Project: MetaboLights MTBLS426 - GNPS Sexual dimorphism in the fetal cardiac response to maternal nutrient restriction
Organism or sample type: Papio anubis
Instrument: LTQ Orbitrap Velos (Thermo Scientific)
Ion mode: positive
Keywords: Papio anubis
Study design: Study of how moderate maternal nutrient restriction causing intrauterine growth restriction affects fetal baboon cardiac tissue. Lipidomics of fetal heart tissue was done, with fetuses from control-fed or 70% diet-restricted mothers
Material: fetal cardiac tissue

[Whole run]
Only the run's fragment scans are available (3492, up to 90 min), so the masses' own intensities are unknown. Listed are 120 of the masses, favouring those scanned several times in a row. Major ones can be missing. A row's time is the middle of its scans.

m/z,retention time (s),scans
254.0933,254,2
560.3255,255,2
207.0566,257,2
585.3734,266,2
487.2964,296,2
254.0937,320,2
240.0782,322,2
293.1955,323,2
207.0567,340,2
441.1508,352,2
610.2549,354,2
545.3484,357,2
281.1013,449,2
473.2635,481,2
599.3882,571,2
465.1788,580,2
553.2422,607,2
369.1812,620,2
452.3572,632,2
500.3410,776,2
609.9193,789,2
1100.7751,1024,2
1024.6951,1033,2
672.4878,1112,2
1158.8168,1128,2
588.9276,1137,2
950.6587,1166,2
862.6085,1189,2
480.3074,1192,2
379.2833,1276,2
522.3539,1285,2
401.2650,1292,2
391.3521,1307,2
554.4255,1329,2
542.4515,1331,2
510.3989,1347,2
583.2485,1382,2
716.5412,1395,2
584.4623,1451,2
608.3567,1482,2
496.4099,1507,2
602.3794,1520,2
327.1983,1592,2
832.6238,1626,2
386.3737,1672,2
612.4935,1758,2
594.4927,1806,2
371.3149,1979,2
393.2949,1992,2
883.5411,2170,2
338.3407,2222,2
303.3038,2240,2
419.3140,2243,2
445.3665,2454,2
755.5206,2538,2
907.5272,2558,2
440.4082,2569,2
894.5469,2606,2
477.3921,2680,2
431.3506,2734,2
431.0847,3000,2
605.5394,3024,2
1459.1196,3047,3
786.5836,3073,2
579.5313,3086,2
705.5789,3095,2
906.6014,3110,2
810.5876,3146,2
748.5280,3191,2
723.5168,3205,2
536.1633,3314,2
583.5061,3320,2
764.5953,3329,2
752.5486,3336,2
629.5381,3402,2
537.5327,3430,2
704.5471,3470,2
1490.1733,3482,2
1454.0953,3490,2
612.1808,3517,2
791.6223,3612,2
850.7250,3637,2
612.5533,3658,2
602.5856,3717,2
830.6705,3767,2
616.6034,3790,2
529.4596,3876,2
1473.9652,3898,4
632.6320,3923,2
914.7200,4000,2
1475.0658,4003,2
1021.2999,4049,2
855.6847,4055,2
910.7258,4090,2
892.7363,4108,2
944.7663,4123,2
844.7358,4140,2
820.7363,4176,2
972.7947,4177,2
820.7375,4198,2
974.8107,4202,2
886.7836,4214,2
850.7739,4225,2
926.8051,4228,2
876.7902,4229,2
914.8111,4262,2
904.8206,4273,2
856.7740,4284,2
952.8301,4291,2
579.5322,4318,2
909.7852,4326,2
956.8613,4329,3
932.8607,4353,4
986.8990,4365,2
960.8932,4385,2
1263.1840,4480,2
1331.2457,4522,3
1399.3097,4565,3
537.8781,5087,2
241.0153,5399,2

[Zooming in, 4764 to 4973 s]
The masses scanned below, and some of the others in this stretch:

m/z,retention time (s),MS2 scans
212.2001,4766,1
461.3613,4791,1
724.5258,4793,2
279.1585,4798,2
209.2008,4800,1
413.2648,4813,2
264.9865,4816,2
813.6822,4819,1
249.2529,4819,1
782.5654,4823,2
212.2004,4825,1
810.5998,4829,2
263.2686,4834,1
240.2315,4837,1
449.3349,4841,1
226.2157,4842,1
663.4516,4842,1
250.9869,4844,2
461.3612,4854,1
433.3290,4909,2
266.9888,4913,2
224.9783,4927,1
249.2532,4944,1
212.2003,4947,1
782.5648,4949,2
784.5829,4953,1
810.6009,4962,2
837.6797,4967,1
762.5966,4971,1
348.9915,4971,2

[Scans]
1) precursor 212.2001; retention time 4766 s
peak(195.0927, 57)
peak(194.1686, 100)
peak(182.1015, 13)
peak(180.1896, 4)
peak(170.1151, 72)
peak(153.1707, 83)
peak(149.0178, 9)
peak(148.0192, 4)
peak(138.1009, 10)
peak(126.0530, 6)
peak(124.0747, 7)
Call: Ion formula probably C13H26NO+. Much of the strong signal is not assigned to this ion.

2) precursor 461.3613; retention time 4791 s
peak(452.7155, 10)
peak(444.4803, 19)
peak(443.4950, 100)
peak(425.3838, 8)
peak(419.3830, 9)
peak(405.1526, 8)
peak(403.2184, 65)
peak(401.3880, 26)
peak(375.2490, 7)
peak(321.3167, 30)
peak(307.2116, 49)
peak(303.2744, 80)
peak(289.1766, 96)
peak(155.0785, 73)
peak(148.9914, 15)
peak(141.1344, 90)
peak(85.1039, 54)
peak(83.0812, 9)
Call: Ion formula probably C29H49O4+. A better scan would help confirm this. Much of the strong signal is not assigned to this ion.

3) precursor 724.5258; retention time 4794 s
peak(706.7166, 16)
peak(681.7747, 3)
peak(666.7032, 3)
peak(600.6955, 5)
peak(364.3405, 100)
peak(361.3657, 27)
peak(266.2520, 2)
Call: The ion is C41H75NO7P+. A better scan would help confirm this. Much of the strong signal is not assigned to this ion.

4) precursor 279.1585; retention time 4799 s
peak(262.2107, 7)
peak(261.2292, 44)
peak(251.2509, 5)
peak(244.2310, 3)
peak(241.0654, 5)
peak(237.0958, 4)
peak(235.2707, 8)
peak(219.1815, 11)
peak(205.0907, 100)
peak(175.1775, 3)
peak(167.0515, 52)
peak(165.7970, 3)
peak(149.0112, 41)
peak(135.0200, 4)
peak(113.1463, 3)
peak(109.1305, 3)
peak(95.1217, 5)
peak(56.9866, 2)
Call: The ion is C16H23O4+. A better scan would help confirm this. Much of the strong signal is not assigned to this ion.

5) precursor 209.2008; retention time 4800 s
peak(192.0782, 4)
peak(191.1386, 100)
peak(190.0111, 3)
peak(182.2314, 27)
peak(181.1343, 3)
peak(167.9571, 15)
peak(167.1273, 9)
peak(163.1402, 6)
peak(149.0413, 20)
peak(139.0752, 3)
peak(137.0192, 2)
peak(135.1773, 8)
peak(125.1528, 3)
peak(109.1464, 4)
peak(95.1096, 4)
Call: Ion formula probably C13H25N2+. A better scan would help confirm this. Much of the strong signal is not assigned to this ion.

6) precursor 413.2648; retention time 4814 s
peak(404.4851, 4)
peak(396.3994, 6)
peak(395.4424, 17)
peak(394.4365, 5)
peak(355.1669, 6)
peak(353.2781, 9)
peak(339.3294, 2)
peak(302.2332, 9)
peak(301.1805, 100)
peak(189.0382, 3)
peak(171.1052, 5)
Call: Ion formula probably C24H38NaO4+.
Peak formulas, by exact mass:
m/z 301.1805 C19H25O3+

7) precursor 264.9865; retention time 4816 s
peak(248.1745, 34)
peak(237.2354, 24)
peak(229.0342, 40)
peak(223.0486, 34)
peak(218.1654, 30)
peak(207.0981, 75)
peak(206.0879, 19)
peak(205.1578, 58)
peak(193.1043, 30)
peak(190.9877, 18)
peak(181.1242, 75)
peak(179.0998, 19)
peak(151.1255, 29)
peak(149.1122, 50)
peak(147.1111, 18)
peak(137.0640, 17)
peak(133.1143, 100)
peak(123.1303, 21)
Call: Neutral losses: C2H2O3 to 190.9877. No confident formula. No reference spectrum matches.

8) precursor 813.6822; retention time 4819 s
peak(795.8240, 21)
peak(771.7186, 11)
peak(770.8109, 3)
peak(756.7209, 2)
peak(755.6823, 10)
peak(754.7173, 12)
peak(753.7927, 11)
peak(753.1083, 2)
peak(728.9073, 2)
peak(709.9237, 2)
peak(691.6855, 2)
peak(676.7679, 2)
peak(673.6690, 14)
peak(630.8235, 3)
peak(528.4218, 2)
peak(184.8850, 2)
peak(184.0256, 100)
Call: Ion formula probably C47H94N2O6P+.

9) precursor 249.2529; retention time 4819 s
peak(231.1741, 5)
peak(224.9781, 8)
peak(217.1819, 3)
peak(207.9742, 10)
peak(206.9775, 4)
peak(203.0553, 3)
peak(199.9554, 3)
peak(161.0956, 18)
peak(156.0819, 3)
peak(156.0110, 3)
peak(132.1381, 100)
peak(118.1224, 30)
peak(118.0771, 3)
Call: Small ions: 132.1381 C7H18NO+, 118.1224 C6H16NO+. No confident formula. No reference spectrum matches.

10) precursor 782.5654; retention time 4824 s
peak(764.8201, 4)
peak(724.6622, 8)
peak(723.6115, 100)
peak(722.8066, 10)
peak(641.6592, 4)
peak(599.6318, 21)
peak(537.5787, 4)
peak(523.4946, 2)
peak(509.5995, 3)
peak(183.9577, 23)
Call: Ion formula probably C44H81NO8P+. A better scan would help confirm this. Much of the strong signal is not assigned to this ion.

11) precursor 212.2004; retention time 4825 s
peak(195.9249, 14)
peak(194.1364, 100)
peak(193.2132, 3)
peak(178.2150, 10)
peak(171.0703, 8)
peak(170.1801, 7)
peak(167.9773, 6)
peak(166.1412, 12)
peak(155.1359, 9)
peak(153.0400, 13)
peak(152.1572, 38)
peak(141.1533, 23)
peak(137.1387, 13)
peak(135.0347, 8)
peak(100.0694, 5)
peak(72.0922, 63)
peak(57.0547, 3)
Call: Ion formula probably C13H26NO+. Much of the strong signal is not assigned to this ion.

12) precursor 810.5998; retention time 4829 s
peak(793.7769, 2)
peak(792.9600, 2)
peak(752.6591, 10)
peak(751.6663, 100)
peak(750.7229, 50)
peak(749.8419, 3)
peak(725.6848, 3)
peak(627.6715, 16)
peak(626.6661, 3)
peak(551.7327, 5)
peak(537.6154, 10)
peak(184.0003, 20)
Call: Ion formula probably C46H85NO8P+. Much of the strong signal is not assigned to this ion.

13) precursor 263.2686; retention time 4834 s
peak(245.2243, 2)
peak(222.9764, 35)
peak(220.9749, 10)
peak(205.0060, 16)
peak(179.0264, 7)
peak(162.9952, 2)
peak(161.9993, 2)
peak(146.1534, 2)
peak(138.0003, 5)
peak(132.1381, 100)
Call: Ion formula probably C14H35N2O2+.
Peak formulas, by exact mass:
m/z 132.1381 C7H18NO+ (loss of C7H17NO)

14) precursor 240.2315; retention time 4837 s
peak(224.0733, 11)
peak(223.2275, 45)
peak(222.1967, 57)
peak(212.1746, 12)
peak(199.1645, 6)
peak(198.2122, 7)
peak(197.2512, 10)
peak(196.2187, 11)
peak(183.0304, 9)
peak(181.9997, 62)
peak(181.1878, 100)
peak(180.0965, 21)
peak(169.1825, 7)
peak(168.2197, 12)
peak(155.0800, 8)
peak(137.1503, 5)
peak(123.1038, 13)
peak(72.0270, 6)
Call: Ion formula probably C15H30NO+. Much of the strong signal is not assigned to this ion.

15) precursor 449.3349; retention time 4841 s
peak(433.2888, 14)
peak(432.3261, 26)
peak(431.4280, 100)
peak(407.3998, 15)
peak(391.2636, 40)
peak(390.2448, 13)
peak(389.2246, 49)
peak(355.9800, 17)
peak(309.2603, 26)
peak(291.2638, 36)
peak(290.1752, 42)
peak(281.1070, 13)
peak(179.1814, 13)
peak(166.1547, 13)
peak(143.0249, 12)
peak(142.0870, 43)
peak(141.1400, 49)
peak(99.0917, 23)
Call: Small ions: 142.0870 C7H12NO2+, 99.0917 C5H11N2+. No confident formula. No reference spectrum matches.

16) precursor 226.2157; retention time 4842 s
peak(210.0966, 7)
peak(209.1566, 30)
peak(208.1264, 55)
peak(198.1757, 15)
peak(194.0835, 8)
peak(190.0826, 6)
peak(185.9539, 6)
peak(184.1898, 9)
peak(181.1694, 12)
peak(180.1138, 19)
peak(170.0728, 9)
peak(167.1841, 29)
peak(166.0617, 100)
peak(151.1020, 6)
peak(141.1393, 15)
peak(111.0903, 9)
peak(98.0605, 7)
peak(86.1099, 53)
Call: Small ions: 98.0605 C5H8NO+. No confident formula. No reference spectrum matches.

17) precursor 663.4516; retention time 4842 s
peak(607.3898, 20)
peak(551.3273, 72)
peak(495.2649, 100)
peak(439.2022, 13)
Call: Likely Tris(2,4-di-tert-butylphenyl)phosphate, CC(C)(C)c1ccc(OP(=O)(Oc2ccc(C(C)(C)C)cc2C(C)(C)C)Oc2ccc(C(C)(C)C)cc2C(C)(C)C)c(C(C)(C)C)c1 (C42H63O4P, [M+H]+). Likely class: Organic phosphoric acids and derivatives.
Peak formulas, by exact mass:
m/z 439.2022 C26H32O4P+
m/z 495.2649 C30H40O4P+ (loss of C12H24)
m/z 551.3273 C34H48O4P+ (loss of C8H16)
m/z 607.3898 C38H56O4P+ (loss of C4H8)
Candidates for C42H63O4P [M+H]+, with the chance of each:
Tris(2,4-di-tert-butylphenyl)phosphate, CC(C)(C)c1ccc(OP(=O)(Oc2ccc(C(C)(C)C)cc2C(C)(C)C)Oc2ccc(C(C)(C)C)cc2C(C)(C)C)c(C(C)(C)C)c1 (0.80)
tris(3,5-ditert-butylphenyl) phosphate, CC(C)(C)c1cc(OP(=O)(Oc2cc(C(C)(C)C)cc(C(C)(C)C)c2)Oc2cc(C(C)(C)C)cc(C(C)(C)C)c2)cc(C(C)(C)C)c1 (0.04)
none of these (0.16)

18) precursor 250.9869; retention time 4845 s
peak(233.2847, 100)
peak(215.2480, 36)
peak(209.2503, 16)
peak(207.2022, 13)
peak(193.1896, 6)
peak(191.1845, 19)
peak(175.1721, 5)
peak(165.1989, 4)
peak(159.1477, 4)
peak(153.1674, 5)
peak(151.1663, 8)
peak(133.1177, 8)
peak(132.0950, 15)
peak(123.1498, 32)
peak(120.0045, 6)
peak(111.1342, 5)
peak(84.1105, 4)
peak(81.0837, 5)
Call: Likely inorganic or metal-containing ion. A better scan would help confirm this.

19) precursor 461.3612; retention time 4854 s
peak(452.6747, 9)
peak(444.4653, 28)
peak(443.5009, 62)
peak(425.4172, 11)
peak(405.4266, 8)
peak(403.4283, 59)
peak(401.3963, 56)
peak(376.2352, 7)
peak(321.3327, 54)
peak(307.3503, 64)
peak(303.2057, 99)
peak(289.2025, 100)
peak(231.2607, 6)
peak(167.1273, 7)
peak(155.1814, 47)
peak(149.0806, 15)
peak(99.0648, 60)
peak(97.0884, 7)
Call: Ion formula probably C29H49O4+. A better scan would help confirm this. Much of the strong signal is not assigned to this ion.

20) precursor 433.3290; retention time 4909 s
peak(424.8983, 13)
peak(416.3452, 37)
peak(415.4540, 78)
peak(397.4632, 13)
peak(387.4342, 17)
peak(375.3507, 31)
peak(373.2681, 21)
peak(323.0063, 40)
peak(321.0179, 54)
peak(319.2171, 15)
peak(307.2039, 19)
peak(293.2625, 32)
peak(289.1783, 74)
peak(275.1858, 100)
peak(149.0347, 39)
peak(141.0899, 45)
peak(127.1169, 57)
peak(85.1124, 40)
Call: Ion formula probably C27H45O4+. Much of the strong signal is not assigned to this ion.

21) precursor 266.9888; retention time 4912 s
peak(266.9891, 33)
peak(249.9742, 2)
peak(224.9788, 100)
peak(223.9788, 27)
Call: Likely inorganic or metal-containing ion.

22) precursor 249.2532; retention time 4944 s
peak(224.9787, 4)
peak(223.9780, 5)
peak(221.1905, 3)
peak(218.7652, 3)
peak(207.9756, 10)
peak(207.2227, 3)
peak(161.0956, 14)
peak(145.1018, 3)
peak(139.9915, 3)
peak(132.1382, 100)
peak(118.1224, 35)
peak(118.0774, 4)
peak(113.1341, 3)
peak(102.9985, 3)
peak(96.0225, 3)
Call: Small ions: 132.1382 C7H18NO+, 118.1224 C6H16NO+. No confident formula. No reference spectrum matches.

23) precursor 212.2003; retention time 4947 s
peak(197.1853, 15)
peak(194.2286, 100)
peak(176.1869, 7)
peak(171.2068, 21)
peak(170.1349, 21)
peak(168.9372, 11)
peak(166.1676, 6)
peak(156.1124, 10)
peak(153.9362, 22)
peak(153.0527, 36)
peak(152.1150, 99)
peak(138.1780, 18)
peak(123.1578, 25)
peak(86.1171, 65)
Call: Ion formula probably C13H26NO+. Much of the strong signal is not assigned to this ion.

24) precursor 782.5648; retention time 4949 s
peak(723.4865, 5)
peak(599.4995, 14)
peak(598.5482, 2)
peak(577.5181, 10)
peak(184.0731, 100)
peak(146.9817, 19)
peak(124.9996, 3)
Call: The ion is C42H82NNaO8P+. Likely class: Glycerophospholipids.
Peak formulas, by exact mass:
m/z 146.9817 C2H5NaO4P+

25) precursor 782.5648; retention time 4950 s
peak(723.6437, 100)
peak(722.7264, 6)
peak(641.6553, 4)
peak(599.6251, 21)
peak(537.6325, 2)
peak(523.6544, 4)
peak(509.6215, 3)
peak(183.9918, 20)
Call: Ion formula probably C44H81NO8P+. Much of the strong signal is not assigned to this ion.

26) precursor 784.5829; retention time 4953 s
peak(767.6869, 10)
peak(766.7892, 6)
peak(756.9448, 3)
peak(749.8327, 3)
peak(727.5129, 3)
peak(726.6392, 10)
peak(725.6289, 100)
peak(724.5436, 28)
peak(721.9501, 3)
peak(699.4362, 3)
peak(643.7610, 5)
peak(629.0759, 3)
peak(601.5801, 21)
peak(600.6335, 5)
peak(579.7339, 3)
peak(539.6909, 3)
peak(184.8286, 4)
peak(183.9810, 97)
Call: Ion formula probably C44H83NO8P+.

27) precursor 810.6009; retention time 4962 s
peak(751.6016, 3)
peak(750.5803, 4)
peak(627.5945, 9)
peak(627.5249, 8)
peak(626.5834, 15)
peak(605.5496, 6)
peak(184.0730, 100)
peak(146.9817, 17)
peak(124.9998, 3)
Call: C46H85NO8P+; most likely C46H84NO8P as [M+H]+. No structure assigned. Likely class: Glycerophospholipids.
Peak formulas, by exact mass:
m/z 184.0730 C5H15NO4P+
m/z 605.5496 C39H73O4+
m/z 750.5803 C44H81NO6P+ (loss of C2H4O2)

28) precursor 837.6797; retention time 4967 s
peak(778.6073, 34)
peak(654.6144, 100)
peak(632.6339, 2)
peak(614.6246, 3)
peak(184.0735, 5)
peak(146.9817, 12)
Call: Probably SM 42:1;O2, C47H95N2O6P, as [M+Na]+.
Peak formulas, by exact mass:
m/z 146.9817 C2H5NaO4P+
m/z 778.6073 C44H86NNaO6P+ (loss of C3H9N)

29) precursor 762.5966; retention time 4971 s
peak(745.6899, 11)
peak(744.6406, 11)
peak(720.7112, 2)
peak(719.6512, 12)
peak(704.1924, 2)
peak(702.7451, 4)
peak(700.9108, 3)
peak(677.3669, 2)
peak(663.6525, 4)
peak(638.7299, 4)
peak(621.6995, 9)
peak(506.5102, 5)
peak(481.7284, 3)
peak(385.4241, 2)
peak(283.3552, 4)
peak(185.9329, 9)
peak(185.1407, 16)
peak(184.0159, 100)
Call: Ion formula probably C42H85NO8P+. Likely class: Glycerophospholipids.
Peak formulas, by exact mass:
m/z 184.0159 C7H7NO3P+

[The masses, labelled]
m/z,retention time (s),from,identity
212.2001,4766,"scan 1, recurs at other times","tentatively C13H26NO+ (the spectrum may be mixed) (perhaps background, or a peak's tail)"
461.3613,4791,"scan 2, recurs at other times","tentatively C29H49O4+ (the spectrum may be mixed) (perhaps background, or a peak's tail)"
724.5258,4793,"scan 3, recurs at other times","probably C41H75NO7P+ (the spectrum may be mixed) (perhaps background, or a peak's tail)"
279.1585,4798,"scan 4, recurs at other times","probably C16H23O4+ (the spectrum may be mixed) (perhaps background, or a peak's tail)"
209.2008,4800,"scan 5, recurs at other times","tentatively C13H25N2+ (the spectrum may be mixed) (perhaps background, or a peak's tail)"
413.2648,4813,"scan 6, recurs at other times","tentatively C24H38NaO4+ (perhaps background, or a peak's tail)"
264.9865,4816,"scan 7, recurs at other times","not assigned (perhaps background, or a peak's tail)"
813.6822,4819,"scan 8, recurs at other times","tentatively C47H94N2O6P+ (perhaps background, or a peak's tail)"
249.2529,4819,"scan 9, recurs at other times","not assigned (perhaps background, or a peak's tail)"
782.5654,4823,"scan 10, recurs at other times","tentatively C44H81NO8P+ (the spectrum may be mixed) (perhaps background, or a peak's tail)"
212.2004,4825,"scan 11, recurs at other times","tentatively C13H26NO+ (the spectrum may be mixed) (perhaps background, or a peak's tail)"
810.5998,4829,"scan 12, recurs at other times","tentatively C46H85NO8P+ (the spectrum may be mixed) (perhaps background, or a peak's tail)"
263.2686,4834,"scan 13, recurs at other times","tentatively C14H35N2O2+ (perhaps background, or a peak's tail)"
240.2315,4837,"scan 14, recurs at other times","tentatively C15H30NO+ (the spectrum may be mixed) (perhaps background, or a peak's tail)"
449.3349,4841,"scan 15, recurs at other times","not assigned (perhaps background, or a peak's tail)"
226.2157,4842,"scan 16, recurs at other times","not assigned (perhaps background, or a peak's tail)"
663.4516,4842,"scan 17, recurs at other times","likely Tris(2,4-di-tert-butylphenyl)phosphate, C42H63O4P [M+H]+, usually a lab contaminant (perhaps background, or a peak's tail)"
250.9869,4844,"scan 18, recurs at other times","probably an inorganic or metal-containing ion (perhaps background, or a peak's tail)"
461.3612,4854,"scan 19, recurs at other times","tentatively C29H49O4+ (the spectrum may be mixed) (perhaps background, or a peak's tail)"
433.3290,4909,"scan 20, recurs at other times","tentatively C27H45O4+ (the spectrum may be mixed) (perhaps background, or a peak's tail)"
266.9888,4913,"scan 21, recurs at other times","probably an inorganic or metal-containing ion (perhaps background, or a peak's tail)"
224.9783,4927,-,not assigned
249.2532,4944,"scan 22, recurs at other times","not assigned (perhaps background, or a peak's tail)"
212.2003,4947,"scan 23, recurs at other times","tentatively C13H26NO+ (the spectrum may be mixed) (perhaps background, or a peak's tail)"
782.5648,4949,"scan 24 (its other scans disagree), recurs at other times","C42H82NNaO8P+ (perhaps background, or a peak's tail)"
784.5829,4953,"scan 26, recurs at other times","tentatively C44H83NO8P+ (perhaps background, or a peak's tail)"
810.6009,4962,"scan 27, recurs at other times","probably C46H84NO8P [M+H]+ (perhaps background, or a peak's tail)"
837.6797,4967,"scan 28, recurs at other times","likely SM 42:1;O2, C47H95N2O6P [M+Na]+ (perhaps background, or a peak's tail)"
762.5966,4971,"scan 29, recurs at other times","tentatively C42H85NO8P+ (perhaps background, or a peak's tail)"
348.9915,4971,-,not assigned